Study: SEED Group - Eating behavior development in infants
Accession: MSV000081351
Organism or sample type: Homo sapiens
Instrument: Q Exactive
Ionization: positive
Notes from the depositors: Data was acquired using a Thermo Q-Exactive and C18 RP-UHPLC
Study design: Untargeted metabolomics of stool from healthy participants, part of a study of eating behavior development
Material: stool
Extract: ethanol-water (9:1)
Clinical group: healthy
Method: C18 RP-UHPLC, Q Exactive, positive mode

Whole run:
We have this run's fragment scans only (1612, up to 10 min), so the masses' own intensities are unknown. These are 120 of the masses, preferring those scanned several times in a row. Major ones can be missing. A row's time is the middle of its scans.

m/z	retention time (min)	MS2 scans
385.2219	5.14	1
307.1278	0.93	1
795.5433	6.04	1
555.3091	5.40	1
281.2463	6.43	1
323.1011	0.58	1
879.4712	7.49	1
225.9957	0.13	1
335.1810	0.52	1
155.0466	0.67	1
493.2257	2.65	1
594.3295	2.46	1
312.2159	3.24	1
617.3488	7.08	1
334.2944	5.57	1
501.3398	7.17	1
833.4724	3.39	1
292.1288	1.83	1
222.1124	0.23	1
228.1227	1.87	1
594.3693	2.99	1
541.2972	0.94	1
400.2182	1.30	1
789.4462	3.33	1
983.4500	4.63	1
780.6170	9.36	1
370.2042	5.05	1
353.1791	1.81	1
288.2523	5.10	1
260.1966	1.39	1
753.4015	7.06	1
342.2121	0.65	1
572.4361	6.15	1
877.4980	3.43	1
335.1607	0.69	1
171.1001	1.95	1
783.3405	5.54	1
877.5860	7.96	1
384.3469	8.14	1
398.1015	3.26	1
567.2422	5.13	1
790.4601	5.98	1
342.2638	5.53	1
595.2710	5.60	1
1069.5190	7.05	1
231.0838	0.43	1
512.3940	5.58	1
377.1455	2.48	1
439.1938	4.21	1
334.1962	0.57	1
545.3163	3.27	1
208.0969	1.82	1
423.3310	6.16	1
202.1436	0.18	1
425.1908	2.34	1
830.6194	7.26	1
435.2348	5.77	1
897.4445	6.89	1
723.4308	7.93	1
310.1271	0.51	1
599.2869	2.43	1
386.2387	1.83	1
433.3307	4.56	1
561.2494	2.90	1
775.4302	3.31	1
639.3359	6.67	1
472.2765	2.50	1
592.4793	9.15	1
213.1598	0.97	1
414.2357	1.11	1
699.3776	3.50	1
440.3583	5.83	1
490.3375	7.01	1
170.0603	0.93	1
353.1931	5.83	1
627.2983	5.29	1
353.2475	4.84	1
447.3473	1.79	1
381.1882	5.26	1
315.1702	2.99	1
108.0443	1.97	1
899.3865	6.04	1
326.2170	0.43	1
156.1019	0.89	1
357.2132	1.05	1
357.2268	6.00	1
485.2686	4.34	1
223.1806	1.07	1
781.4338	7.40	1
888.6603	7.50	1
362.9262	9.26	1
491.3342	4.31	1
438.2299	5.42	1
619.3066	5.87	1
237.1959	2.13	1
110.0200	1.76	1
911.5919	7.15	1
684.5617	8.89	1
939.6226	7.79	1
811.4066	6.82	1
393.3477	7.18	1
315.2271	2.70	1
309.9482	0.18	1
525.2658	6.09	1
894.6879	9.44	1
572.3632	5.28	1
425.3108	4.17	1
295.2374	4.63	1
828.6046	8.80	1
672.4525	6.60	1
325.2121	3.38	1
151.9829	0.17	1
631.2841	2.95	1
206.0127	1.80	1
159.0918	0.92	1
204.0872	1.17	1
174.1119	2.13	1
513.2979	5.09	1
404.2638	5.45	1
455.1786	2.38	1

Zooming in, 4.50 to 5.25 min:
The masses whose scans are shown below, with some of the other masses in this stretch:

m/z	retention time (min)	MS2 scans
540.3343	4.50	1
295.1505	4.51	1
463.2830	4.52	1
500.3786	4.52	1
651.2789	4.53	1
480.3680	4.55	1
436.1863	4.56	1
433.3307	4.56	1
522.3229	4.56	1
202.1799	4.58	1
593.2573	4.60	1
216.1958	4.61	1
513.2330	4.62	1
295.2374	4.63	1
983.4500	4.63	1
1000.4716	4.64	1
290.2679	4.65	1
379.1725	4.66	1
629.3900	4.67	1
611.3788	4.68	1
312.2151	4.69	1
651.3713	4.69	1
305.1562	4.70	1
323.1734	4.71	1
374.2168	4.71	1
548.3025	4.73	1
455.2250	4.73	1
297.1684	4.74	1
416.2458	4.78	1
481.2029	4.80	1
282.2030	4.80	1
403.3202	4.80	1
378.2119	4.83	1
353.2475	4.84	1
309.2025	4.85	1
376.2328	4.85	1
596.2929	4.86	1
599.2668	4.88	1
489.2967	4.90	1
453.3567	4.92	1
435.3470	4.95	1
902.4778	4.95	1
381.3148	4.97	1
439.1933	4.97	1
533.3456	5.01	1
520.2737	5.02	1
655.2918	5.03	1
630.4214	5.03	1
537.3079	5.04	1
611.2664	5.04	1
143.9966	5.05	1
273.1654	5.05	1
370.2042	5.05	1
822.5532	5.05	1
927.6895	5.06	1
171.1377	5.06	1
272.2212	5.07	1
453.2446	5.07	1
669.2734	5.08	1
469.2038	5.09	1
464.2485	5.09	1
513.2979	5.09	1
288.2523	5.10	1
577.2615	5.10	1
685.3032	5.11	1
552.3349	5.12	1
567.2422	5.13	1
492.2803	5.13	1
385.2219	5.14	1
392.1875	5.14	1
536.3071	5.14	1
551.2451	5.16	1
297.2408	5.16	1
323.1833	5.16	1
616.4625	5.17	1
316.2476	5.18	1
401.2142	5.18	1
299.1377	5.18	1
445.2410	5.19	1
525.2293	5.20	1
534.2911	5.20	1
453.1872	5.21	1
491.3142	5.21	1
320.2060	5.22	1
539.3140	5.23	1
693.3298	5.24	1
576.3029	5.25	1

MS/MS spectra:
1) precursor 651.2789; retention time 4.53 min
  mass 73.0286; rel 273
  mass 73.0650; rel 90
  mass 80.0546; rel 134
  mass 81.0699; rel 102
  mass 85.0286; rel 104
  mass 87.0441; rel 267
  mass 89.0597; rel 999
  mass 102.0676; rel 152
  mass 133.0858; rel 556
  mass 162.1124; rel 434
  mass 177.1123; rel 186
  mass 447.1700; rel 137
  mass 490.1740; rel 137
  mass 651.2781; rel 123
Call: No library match. Formula: undetermined. Low-mass fragments fit 162.1124 C7H16NO3+, 89.0597 C4H9O2+, 87.0441 C4H7O2+, 85.0286 C4H5O2+, 81.0699 C6H9+, 73.0650 C4H9O+, 73.0286 C3H5O2+. Commonly read as 89.0597 (polyethylene glycol unit), though other structures fit.

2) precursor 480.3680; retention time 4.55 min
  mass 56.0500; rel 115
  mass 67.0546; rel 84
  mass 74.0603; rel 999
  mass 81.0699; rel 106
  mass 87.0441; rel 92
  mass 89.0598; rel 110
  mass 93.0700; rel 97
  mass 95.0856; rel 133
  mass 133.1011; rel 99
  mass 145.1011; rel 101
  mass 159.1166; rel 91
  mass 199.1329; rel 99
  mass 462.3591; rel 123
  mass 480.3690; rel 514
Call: C28H50NO5+; most likely C28H49NO5 as [M+H]+. No structure assigned.
Annotated peaks:
  56.0500 C3H6N+
  67.0546 C5H7+
  74.0603 C3H8NO+
  81.0699 C6H9+
  87.0441 C4H7O2+
  93.0700 C7H9+
  95.0856 C7H11+
  145.1011 C11H13+
  159.1166 C12H15+
  199.1329 C11H19O3+
  462.3591 C28H48NO4+
  480.3690 precursor

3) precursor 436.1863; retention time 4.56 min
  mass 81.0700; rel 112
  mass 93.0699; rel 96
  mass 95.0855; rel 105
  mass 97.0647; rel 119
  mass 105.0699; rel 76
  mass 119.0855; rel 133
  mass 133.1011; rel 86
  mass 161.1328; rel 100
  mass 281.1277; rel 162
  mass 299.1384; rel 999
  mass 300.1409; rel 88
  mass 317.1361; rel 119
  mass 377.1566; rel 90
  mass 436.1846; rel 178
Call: C24H26N3O5+; most likely C24H25N3O5 as [M+H]+. No structure assigned.
Annotated peaks:
  81.0700 C6H9+
  93.0699 C7H9+
  95.0855 C7H11+
  97.0647 C6H9O+
  105.0699 C8H9+
  119.0855 C9H11+
  161.1328 C12H17+
  281.1277 C17H17N2O2+
  299.1384 C17H19N2O3+
  317.1361 C16H19N3O4+•
  436.1846 precursor

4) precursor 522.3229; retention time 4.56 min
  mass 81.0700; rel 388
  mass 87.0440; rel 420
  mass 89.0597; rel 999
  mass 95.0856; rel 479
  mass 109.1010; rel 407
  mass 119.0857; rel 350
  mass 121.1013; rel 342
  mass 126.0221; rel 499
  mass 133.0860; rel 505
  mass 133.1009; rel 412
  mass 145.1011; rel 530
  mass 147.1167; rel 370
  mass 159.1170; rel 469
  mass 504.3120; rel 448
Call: Tentative composition C29H48NO5S+.
Annotated peaks:
  81.0700 C6H9+
  87.0440 C4H7O2+
  95.0856 C7H11+
  109.1010 C8H13+
  119.0857 C9H11+
  121.1013 C9H13+
  126.0221 C2H8NO3S+
  145.1011 C11H13+
  147.1167 C11H15+
  159.1170 C12H15+
  504.3120 C29H46NO4S+

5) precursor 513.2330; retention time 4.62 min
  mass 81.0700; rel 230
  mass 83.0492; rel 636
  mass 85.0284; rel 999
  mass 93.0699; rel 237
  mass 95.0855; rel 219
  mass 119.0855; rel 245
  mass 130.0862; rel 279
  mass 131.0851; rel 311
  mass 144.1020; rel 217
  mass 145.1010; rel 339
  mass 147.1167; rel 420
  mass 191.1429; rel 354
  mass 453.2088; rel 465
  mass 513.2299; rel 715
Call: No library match. Formula: undetermined. Low-mass fragments fit 147.1167 C11H15+, 145.1010 C11H13+, 144.1020 C7H14NO2+, 131.0851 C10H11+, 130.0862 C6H12NO2+, 119.0855 C9H11+, 95.0855 C7H11+, 93.0699 C7H9+, 85.0284 C4H5O2+, 83.0492 C5H7O+, 81.0700 C6H9+.

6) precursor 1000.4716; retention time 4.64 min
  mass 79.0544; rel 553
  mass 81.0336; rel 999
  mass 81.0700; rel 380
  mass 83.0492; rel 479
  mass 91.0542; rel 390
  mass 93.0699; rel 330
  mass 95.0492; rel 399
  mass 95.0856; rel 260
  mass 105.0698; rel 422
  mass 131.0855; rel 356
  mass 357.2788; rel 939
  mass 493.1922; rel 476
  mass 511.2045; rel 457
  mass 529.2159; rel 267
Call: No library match. Formula: undetermined. Low-mass fragments fit 131.0855 C10H11+, 105.0698 C8H9+, 95.0856 C7H11+, 95.0492 C6H7O+, 93.0699 C7H9+, 91.0542 C7H7+, 83.0492 C5H7O+, 81.0700 C6H9+, 81.0336 C5H5O+, 79.0544 C6H7+. Commonly read as 91.0542 (benzyl or tropylium), though other structures fit.

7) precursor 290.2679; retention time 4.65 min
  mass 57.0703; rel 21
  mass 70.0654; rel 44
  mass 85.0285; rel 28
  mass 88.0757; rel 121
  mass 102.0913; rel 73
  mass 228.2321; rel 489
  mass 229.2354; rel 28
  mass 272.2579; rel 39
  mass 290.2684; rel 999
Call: Composition C16H36NO3+; not identified further.
Annotated peaks:
  57.0703 C4H9+
  70.0654 C4H8N+
  85.0285 C4H5O2+
  88.0757 C4H10NO+
  102.0913 C5H12NO+
  228.2321 C14H30NO+
  272.2579 C16H34NO2+
  290.2684 precursor

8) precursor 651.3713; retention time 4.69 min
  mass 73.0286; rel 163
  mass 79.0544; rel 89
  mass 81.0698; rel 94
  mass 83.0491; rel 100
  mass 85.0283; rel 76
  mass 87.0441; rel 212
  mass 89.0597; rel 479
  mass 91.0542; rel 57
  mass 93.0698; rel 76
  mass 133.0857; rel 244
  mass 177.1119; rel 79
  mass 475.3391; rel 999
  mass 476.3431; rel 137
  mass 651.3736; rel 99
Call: C33H56NaO11+; most likely C33H56O11 as [M+Na]+. No structure assigned. This ion alone may not settle the call.
Annotated peaks:
  73.0286 C3H5O2+
  79.0544 C6H7+
  81.0698 C6H9+
  83.0491 C5H7O+
  85.0283 C4H5O2+
  87.0441 C4H7O2+
  89.0597 C4H9O2+
  91.0542 C7H7+
  93.0698 C7H9+
  177.1119 C8H17O4+
  475.3391 C27H48NaO5+
  651.3736 precursor

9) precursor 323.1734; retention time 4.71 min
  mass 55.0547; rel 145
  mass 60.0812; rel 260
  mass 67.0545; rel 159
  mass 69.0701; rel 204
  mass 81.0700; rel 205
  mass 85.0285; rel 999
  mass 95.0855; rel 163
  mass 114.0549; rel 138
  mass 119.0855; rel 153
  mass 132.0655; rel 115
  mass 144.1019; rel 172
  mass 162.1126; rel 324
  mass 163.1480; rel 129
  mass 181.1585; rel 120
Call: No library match. Formula: undetermined. Low-mass fragments fit 163.1480 C12H19+, 162.1126 C7H16NO3+, 144.1019 C7H14NO2+, 132.0655 C5H10NO3+, 119.0855 C9H11+, 114.0549 C5H8NO2+, 95.0855 C7H11+, 85.0285 C4H5O2+, 81.0700 C6H9+, 69.0701 C5H9+, 67.0545 C5H7+, 60.0812 C3H10N+, 55.0547 C4H7+. Commonly read as 85.0285 (the acylcarnitine marker), though other structures fit.

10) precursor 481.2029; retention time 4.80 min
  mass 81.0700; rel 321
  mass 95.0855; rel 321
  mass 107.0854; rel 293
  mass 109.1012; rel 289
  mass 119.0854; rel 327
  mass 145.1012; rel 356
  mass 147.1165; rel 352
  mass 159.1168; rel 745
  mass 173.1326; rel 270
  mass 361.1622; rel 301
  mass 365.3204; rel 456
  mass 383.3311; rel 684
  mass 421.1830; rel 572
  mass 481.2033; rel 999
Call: C22H34NaO10+; most likely C22H34O10 as [M+Na]+. No structure assigned.
Annotated peaks:
  81.0700 C6H9+
  95.0855 C7H11+
  107.0854 C8H11+
  109.1012 C8H13+
  119.0854 C9H11+
  145.1012 C11H13+
  147.1165 C11H15+
  159.1168 C12H15+
  173.1326 C13H17+
  361.1622 C18H26NaO6+
  421.1830 C20H30NaO8+
  481.2033 precursor

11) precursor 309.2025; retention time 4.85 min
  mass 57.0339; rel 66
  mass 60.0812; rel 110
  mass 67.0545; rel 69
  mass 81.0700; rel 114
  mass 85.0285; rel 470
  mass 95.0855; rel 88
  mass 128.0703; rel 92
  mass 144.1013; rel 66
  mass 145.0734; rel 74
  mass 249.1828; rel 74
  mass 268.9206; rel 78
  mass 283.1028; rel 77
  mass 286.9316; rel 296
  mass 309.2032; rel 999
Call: C16H30NaO4+; most likely C16H30O4 as [M+Na]+. No structure assigned. A better scan would help confirm this.
Annotated peaks:
  57.0339 C3H5O+
  67.0545 C5H7+
  81.0700 C6H9+
  85.0285 C4H5O2+
  95.0855 C7H11+
  249.1828 C14H26NaO2+
  309.2032 precursor

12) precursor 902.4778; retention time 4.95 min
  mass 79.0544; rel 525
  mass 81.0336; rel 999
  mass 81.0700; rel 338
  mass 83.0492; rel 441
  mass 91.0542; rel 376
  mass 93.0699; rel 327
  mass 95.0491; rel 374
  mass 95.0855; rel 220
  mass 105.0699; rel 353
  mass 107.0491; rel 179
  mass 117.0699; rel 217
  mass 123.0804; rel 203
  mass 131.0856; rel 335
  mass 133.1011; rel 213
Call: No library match. Formula: undetermined. Low-mass fragments fit 131.0856 C10H11+, 123.0804 C8H11O+, 117.0699 C9H9+, 107.0491 C7H7O+, 105.0699 C8H9+, 95.0855 C7H11+, 95.0491 C6H7O+, 93.0699 C7H9+, 91.0542 C7H7+, 83.0492 C5H7O+, 81.0700 C6H9+, 81.0336 C5H5O+, 79.0544 C6H7+. Commonly read as 91.0542 (benzyl or tropylium), though other structures fit.

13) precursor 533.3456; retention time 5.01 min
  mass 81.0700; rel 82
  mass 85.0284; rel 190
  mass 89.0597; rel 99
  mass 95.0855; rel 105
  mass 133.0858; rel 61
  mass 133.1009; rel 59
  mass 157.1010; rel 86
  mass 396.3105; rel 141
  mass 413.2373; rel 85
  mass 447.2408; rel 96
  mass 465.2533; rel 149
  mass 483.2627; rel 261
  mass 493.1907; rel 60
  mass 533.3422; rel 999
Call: Tentative composition C29H50NaO7+. This ion alone may not settle the call.
Annotated peaks:
  81.0700 C6H9+
  85.0284 C4H5O2+
  95.0855 C7H11+
  157.1010 C12H13+
  533.3422 precursor

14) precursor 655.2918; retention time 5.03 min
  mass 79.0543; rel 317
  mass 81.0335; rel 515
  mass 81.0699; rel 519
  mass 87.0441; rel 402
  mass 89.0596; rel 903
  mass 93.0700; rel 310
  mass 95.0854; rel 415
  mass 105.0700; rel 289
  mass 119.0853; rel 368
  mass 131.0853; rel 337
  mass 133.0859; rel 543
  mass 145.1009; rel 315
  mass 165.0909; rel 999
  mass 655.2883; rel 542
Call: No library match. Formula: undetermined. Low-mass fragments fit 145.1009 C11H13+, 131.0853 C10H11+, 119.0853 C9H11+, 105.0700 C8H9+, 95.0854 C7H11+, 93.0700 C7H9+, 89.0596 C4H9O2+, 87.0441 C4H7O2+, 81.0699 C6H9+, 81.0335 C5H5O+, 79.0543 C6H7+. Commonly read as 89.0596 (polyethylene glycol unit), though other structures fit.

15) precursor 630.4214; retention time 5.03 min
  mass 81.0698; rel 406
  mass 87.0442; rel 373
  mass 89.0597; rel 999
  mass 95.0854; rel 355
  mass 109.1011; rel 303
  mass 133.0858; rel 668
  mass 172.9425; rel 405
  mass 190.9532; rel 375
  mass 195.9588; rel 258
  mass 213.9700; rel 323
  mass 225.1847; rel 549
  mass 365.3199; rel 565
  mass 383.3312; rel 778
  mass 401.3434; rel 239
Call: Tentative composition C33H60NO10+.
Annotated peaks:
  81.0698 C6H9+
  87.0442 C4H7O2+
  89.0597 C4H9O2+
  95.0854 C7H11+
  109.1011 C8H13+
  225.1847 C14H25O2+

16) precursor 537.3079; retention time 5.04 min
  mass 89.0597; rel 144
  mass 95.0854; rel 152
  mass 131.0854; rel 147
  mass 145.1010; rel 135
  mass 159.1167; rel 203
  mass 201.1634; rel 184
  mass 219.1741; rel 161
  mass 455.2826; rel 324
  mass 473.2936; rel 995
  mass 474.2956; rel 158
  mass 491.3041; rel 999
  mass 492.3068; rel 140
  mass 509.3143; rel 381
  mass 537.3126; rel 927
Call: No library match. Formula candidates: C28H46N2O6P+ 0.54. The first would be C28H45N2O6P as [M+H]+. If C28H46N2O6P+: assigned product ions: 509.3143 C27H46N2O5P+, 491.3041 C27H44N2O4P+, 473.2936 C27H42N2O3P+, 219.1741 C15H23O+, 201.1634 C15H21+, 159.1167 C12H15+, 145.1010 C11H13+, 131.0854 C10H11+, 95.0854 C7H11+. Precursor loses CO to 509.3143, CH2O2 to 491.3041, CH2O2 + H2O to 473.2936.

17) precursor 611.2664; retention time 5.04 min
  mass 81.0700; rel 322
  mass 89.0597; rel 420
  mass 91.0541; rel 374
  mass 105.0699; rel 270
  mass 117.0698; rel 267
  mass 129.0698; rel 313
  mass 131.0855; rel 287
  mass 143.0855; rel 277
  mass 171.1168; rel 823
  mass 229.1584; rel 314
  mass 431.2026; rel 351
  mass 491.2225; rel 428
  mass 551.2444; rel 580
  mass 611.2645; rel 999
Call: Tentative composition C28H44NaO13+.
Annotated peaks:
  81.0700 C6H9+
  89.0597 C4H9O2+
  91.0541 C7H7+
  105.0699 C8H9+
  117.0698 C9H9+
  129.0698 C10H9+
  131.0855 C10H11+
  143.0855 C11H11+
  171.1168 C13H15+
  229.1584 C16H21O+
  431.2026 C22H32NaO7+
  551.2444 C26H40NaO11+
  611.2645 precursor

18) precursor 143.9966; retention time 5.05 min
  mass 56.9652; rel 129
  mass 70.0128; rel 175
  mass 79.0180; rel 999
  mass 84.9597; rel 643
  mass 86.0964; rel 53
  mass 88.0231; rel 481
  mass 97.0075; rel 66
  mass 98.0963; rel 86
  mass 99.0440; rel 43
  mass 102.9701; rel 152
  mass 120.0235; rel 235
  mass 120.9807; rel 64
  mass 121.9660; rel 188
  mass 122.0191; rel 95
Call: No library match. Formula: undetermined. Low-mass fragments fit 79.0180 C5H3O+.

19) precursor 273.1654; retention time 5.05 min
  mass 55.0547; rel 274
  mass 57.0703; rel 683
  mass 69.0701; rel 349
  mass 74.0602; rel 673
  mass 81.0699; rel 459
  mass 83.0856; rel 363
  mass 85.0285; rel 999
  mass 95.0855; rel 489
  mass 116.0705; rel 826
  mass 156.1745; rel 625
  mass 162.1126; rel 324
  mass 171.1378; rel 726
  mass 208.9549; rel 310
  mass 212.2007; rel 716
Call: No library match. Formula: undetermined. Low-mass fragments fit 95.0855 C7H11+, 83.0856 C6H11+, 81.0699 C6H9+, 69.0701 C5H9+, 57.0703 C4H9+, 55.0547 C4H7+.

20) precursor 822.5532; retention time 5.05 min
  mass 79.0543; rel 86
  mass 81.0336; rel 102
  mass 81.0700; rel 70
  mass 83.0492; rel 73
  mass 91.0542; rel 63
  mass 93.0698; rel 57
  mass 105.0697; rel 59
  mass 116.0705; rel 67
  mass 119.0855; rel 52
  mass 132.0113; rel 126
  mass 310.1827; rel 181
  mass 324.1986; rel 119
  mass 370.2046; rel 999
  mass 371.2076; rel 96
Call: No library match. Formula: undetermined. Low-mass fragments fit 119.0855 C9H11+, 116.0705 C5H10NO2+, 105.0697 C8H9+, 93.0698 C7H9+, 91.0542 C7H7+, 83.0492 C5H7O+, 81.0700 C6H9+, 81.0336 C5H5O+, 79.0543 C6H7+.

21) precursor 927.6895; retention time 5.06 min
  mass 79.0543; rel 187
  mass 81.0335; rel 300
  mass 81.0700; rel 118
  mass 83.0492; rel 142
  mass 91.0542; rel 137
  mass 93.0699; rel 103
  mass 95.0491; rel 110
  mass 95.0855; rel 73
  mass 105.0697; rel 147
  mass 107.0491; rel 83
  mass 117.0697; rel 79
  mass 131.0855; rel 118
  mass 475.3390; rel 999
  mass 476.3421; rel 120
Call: Tentative composition C54H96NaO10+. This ion alone may not settle the call.
Annotated peaks:
  79.0543 C6H7+
  81.0335 C5H5O+
  81.0700 C6H9+
  83.0492 C5H7O+
  91.0542 C7H7+
  93.0699 C7H9+
  95.0491 C6H7O+
  95.0855 C7H11+
  105.0697 C8H9+
  107.0491 C7H7O+
  117.0697 C9H9+
  131.0855 C10H11+
  475.3390 C27H48NaO5+

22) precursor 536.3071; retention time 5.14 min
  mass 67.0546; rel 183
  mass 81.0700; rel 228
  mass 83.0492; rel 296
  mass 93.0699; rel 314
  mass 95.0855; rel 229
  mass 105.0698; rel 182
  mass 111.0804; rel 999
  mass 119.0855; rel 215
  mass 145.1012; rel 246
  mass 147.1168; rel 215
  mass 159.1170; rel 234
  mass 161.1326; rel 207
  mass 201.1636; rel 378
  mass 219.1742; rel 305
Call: C25H46NO11+; most likely C25H42O11 as [M+NH4]+. No structure assigned.
Annotated peaks:
  67.0546 C5H7+
  81.0700 C6H9+
  83.0492 C5H7O+
  93.0699 C7H9+
  95.0855 C7H11+
  105.0698 C8H9+
  111.0804 C7H11O+
  119.0855 C9H11+
  145.1012 C11H13+
  147.1168 C11H15+
  159.1170 C12H15+
  161.1326 C12H17+
  201.1636 C15H21+
  219.1742 C15H23O+

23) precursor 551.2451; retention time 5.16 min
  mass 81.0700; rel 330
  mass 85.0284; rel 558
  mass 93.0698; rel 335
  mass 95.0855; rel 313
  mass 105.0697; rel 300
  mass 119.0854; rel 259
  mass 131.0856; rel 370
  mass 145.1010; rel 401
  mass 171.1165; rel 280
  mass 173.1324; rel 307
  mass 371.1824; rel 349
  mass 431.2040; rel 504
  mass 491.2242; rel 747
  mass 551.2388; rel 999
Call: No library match. Formula candidates: C23H39N2O13+ 0.29. Precursor loses C2H4O2 to 491.2242, C6H12O6 to 371.1824. Low-mass fragments fit 173.1324 C13H17+, 171.1165 C13H15+, 145.1010 C11H13+, 131.0856 C10H11+, 119.0854 C9H11+, 105.0697 C8H9+, 95.0855 C7H11+, 93.0698 C7H9+, 85.0284 C4H5O2+, 81.0700 C6H9+.

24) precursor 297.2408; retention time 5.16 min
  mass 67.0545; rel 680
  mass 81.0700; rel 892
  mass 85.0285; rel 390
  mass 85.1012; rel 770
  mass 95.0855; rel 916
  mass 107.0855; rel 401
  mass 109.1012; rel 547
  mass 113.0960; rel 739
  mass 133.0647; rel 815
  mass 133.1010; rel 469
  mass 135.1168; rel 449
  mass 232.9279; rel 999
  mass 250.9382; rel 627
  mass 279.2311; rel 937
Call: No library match. Formula: undetermined. Precursor loses H2O to 279.2311. Low-mass fragments fit 135.1168 C10H15+, 113.0960 C7H13O+, 109.1012 C8H13+, 107.0855 C8H11+, 95.0855 C7H11+, 85.1012 C6H13+, 85.0285 C4H5O2+, 81.0700 C6H9+, 67.0545 C5H7+.

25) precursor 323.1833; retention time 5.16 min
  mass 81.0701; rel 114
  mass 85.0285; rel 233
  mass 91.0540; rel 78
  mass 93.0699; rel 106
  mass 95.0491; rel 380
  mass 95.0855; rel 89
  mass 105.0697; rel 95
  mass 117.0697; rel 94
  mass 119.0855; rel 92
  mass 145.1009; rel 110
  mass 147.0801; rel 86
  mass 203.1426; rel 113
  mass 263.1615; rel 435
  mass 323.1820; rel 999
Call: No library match. Formula: undetermined. Precursor loses C2H4O2 to 263.1615. Low-mass fragments fit 145.1009 C11H13+, 119.0855 C9H11+, 117.0697 C9H9+, 105.0697 C8H9+, 95.0855 C7H11+, 95.0491 C6H7O+, 93.0699 C7H9+, 91.0540 C7H7+, 85.0285 C4H5O2+, 81.0701 C6H9+. Commonly read as 91.0540 (benzyl or tropylium), though other structures fit.

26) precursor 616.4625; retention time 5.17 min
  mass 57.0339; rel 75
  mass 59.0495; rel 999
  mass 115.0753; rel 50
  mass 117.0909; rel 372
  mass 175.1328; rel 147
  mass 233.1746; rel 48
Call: Likely PPG (10), CC(O)COC(C)COC(C)COC(C)COC(C)COC(C)COC(C)COC(C)COC(C)COC(C)CO (C30H62O11, [M+NH4]+).
Possible structures for C30H62O11 [M+NH4]+ (probability):
  PPG (10), CC(O)COC(C)COC(C)COC(C)COC(C)COC(C)COC(C)COC(C)COC(C)COC(C)CO, p=0.81
  CC(O)COC(C)COC(C)COC(C)COC(C)COCC(C)OCC(C)OCC(C)OCC(C)OCC(C)O, p=0.06
  something else, p=0.13
Annotated peaks:
  57.0339 C3H5O+
  59.0495 C3H7O+
  115.0753 C6H11O2+
  117.0909 C6H13O2+
  175.1328 C9H19O3+
  233.1746 C12H25O4+

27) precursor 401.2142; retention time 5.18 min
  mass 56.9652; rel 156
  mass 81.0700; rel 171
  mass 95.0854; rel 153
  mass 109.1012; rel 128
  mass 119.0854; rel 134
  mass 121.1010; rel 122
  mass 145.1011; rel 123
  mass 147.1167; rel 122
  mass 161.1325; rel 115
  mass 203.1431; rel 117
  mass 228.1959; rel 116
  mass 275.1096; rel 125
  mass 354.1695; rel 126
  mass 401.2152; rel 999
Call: C18H34NaO8+; most likely C18H34O8 as [M+Na]+. No structure assigned. A better scan would help confirm this.
Possible structures for C18H34O8 [M+Na]+ (probability):
  CCCCCCCC(=O)OCCOCCOCCOCCOCC(=O)O, p=0.28
  CCCCC(CC)C(=O)OCCOCCOCCOCCOCC(=O)O, p=0.04
  something else, p=0.68
Annotated peaks:
  81.0700 C6H9+
  95.0854 C7H11+
  109.1012 C8H13+
  119.0854 C9H11+
  121.1010 C9H13+
  145.1011 C11H13+
  147.1167 C11H15+
  161.1325 C12H17+
  203.1431 C14H19O+
  275.1096 C10H20NaO7+
  401.2152 precursor

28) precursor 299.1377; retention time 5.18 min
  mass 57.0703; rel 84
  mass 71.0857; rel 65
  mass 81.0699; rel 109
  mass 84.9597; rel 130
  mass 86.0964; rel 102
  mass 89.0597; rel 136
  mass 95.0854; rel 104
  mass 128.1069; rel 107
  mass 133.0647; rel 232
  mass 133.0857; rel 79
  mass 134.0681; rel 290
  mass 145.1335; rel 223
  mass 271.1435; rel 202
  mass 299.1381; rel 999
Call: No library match. Formula: undetermined. Precursor loses CO to 271.1435. Low-mass fragments fit 145.1335 C7H17N2O+, 128.1069 C7H14NO+, 95.0854 C7H11+, 89.0597 C4H9O2+, 86.0964 C5H12N+, 81.0699 C6H9+, 71.0857 C5H11+, 57.0703 C4H9+. Commonly read as 89.0597 (polyethylene glycol unit), 86.0964 (leucine or isoleucine immonium), though other structures fit.

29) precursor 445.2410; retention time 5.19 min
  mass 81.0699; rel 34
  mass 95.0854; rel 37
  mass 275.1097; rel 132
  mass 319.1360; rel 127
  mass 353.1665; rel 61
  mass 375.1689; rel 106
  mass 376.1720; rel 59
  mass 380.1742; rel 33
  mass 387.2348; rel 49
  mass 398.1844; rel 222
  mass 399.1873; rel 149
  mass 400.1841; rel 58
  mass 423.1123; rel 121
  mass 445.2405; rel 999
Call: Composition C20H38NaO9+; not identified further.

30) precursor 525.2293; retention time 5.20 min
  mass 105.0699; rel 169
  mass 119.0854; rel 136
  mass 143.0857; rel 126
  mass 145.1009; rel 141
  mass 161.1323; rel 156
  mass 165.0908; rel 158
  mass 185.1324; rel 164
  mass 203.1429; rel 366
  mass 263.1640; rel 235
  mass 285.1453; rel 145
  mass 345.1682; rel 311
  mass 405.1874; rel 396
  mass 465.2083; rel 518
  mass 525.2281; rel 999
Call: C24H38NaO11+; most likely C24H38O11 as [M+Na]+. No structure assigned.
Annotated peaks:
  105.0699 C8H9+
  119.0854 C9H11+
  143.0857 C11H11+
  145.1009 C11H13+
  161.1323 C12H17+
  165.0908 C10H13O2+
  185.1324 C14H17+
  203.1429 C14H19O+
  263.1640 C16H23O3+
  285.1453 C16H22NaO3+
  345.1682 C18H26NaO5+
  405.1874 C20H30NaO7+
  465.2083 C22H34NaO9+
  525.2281 precursor

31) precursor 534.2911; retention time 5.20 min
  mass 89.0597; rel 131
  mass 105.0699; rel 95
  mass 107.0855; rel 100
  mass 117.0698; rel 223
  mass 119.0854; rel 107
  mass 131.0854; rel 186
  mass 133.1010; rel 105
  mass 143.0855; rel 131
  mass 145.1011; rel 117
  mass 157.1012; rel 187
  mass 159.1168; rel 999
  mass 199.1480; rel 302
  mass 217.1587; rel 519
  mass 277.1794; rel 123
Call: C25H44NO11+; most likely C25H40O11 as [M+NH4]+. No structure assigned.
Annotated peaks:
  89.0597 C4H9O2+
  105.0699 C8H9+
  107.0855 C8H11+
  117.0698 C9H9+
  119.0854 C9H11+
  131.0854 C10H11+
  143.0855 C11H11+
  145.1011 C11H13+
  157.1012 C12H13+
  159.1168 C12H15+
  199.1480 C15H19+
  217.1587 C15H21O+
  277.1794 C17H25O3+

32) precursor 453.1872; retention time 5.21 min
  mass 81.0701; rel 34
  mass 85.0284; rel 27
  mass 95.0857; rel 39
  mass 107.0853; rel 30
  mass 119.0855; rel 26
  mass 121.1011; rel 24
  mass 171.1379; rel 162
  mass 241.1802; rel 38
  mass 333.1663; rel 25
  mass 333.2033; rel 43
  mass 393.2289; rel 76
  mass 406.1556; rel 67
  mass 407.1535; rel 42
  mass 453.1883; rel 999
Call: C24H30NaO7+; most likely C24H30O7 as [M+Na]+. No structure assigned. This ion alone may not settle the call.
Annotated peaks:
  81.0701 C6H9+
  85.0284 C4H5O2+
  95.0857 C7H11+
  107.0853 C8H11+
  119.0855 C9H11+
  121.1011 C9H13+
  171.1379 C10H19O2+
  241.1802 C14H25O3+
  333.1663 C17H26NaO5+
  453.1883 precursor

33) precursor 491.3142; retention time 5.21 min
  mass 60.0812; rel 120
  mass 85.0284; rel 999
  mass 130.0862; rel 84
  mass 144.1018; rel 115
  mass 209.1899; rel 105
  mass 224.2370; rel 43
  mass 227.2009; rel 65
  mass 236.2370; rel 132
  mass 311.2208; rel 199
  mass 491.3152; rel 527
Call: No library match. Formula candidates: C24H47N2O6S+ 0.25. Low-mass fragments fit 144.1018 C7H14NO2+, 130.0862 C6H12NO2+, 85.0284 C4H5O2+, 60.0812 C3H10N+. Commonly read as 85.0284 (the acylcarnitine marker), though other structures fit.

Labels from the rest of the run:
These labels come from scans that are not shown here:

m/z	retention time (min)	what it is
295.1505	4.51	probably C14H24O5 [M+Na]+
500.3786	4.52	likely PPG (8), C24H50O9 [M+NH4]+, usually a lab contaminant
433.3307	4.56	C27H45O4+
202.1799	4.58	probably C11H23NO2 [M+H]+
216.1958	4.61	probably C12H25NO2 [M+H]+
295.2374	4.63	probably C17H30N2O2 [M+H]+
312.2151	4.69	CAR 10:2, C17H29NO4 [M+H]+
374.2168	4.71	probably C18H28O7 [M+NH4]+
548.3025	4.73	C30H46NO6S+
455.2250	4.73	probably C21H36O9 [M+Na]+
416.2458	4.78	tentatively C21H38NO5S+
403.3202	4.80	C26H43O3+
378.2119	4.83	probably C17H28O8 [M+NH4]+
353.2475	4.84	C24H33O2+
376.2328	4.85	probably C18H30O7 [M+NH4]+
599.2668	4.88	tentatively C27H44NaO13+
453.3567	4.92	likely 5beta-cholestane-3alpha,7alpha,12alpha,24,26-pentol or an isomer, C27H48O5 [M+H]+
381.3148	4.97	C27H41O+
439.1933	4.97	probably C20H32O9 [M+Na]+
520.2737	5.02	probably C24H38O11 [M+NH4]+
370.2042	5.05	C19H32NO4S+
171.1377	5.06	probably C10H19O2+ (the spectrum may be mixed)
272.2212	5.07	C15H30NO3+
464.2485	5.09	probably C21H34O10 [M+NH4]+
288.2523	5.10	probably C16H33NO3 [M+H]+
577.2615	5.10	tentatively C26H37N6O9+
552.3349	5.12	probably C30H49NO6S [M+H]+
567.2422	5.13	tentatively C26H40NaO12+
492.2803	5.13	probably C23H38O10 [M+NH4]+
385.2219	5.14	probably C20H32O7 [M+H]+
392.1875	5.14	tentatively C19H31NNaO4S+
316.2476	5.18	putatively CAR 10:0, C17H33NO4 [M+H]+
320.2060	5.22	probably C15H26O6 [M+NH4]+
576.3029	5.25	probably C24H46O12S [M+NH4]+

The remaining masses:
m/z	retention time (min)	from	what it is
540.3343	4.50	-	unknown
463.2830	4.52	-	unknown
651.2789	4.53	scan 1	unknown
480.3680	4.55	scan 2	probably C28H49NO5 [M+H]+
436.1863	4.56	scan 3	probably C24H25N3O5 [M+H]+
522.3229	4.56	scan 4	tentatively C29H48NO5S+
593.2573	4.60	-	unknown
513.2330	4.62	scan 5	unknown
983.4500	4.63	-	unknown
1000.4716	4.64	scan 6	unknown
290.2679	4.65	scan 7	C16H36NO3+
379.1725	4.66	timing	probably [M+Na]+ of the molecule that gives 374.2168 (C18H28O7)
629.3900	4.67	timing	probably [M+H]+ of the molecule that gives 651.3713 (C33H56O11)
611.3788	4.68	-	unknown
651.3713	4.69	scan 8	probably C33H56O11 [M+Na]+
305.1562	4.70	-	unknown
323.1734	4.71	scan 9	unknown
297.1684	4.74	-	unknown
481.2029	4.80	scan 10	probably C22H34O10 [M+Na]+
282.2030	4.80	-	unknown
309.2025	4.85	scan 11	probably C16H30O4 [M+Na]+
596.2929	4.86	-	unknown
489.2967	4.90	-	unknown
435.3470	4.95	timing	probably [M+H-H2O]+ of the molecule that gives 453.3567 (C27H48O5)
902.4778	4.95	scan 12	unknown
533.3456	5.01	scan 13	tentatively C29H50NaO7+
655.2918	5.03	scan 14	unknown
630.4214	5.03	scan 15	tentatively C33H60NO10+
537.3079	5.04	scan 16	unknown
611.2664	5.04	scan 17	tentatively C28H44NaO13+
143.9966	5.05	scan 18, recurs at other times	unknown (perhaps background, or a peak's tail)
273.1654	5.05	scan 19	unknown
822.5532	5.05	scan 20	unknown
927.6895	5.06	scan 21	tentatively C54H96NaO10+
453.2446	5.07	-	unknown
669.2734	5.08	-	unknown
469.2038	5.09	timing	probably [M+Na]+ of the molecule that gives 464.2485 (C21H34O10)
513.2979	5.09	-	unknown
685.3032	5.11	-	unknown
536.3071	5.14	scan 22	probably C25H42O11 [M+NH4]+
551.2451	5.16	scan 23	unknown
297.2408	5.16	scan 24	unknown
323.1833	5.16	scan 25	unknown
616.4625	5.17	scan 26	likely PPG (10), C30H62O11 [M+NH4]+, usually a lab contaminant
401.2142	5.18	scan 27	probably C18H34O8 [M+Na]+
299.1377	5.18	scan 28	unknown
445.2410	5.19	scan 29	probably C20H38NaO9+
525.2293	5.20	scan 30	probably C24H38O11 [M+Na]+
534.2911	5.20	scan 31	probably C25H40O11 [M+NH4]+
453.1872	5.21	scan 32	probably C24H30O7 [M+Na]+
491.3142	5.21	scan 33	unknown
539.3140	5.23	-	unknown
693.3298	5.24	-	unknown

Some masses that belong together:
- At 4.69 min, 2 masses probably come from one molecule, C33H56O11: 651.3713 [M+Na]+ and 629.3900 [M+H]+.
- At 4.71 min, 2 masses probably come from one molecule, C18H28O7: 374.2168 [M+NH4]+ and 379.1725 [M+Na]+.
- At 4.92 min, 2 masses probably come from one molecule, likely 5beta-cholestane-3alpha,7alpha,12alpha,24,26-pentol or an isomer (C27H48O5): 453.3567 [M+H]+ and 435.3470 [M+H-H2O]+.
- At 5.09 min, 2 masses probably come from one molecule, C21H34O10: 464.2485 [M+NH4]+ and 469.2038 [M+Na]+.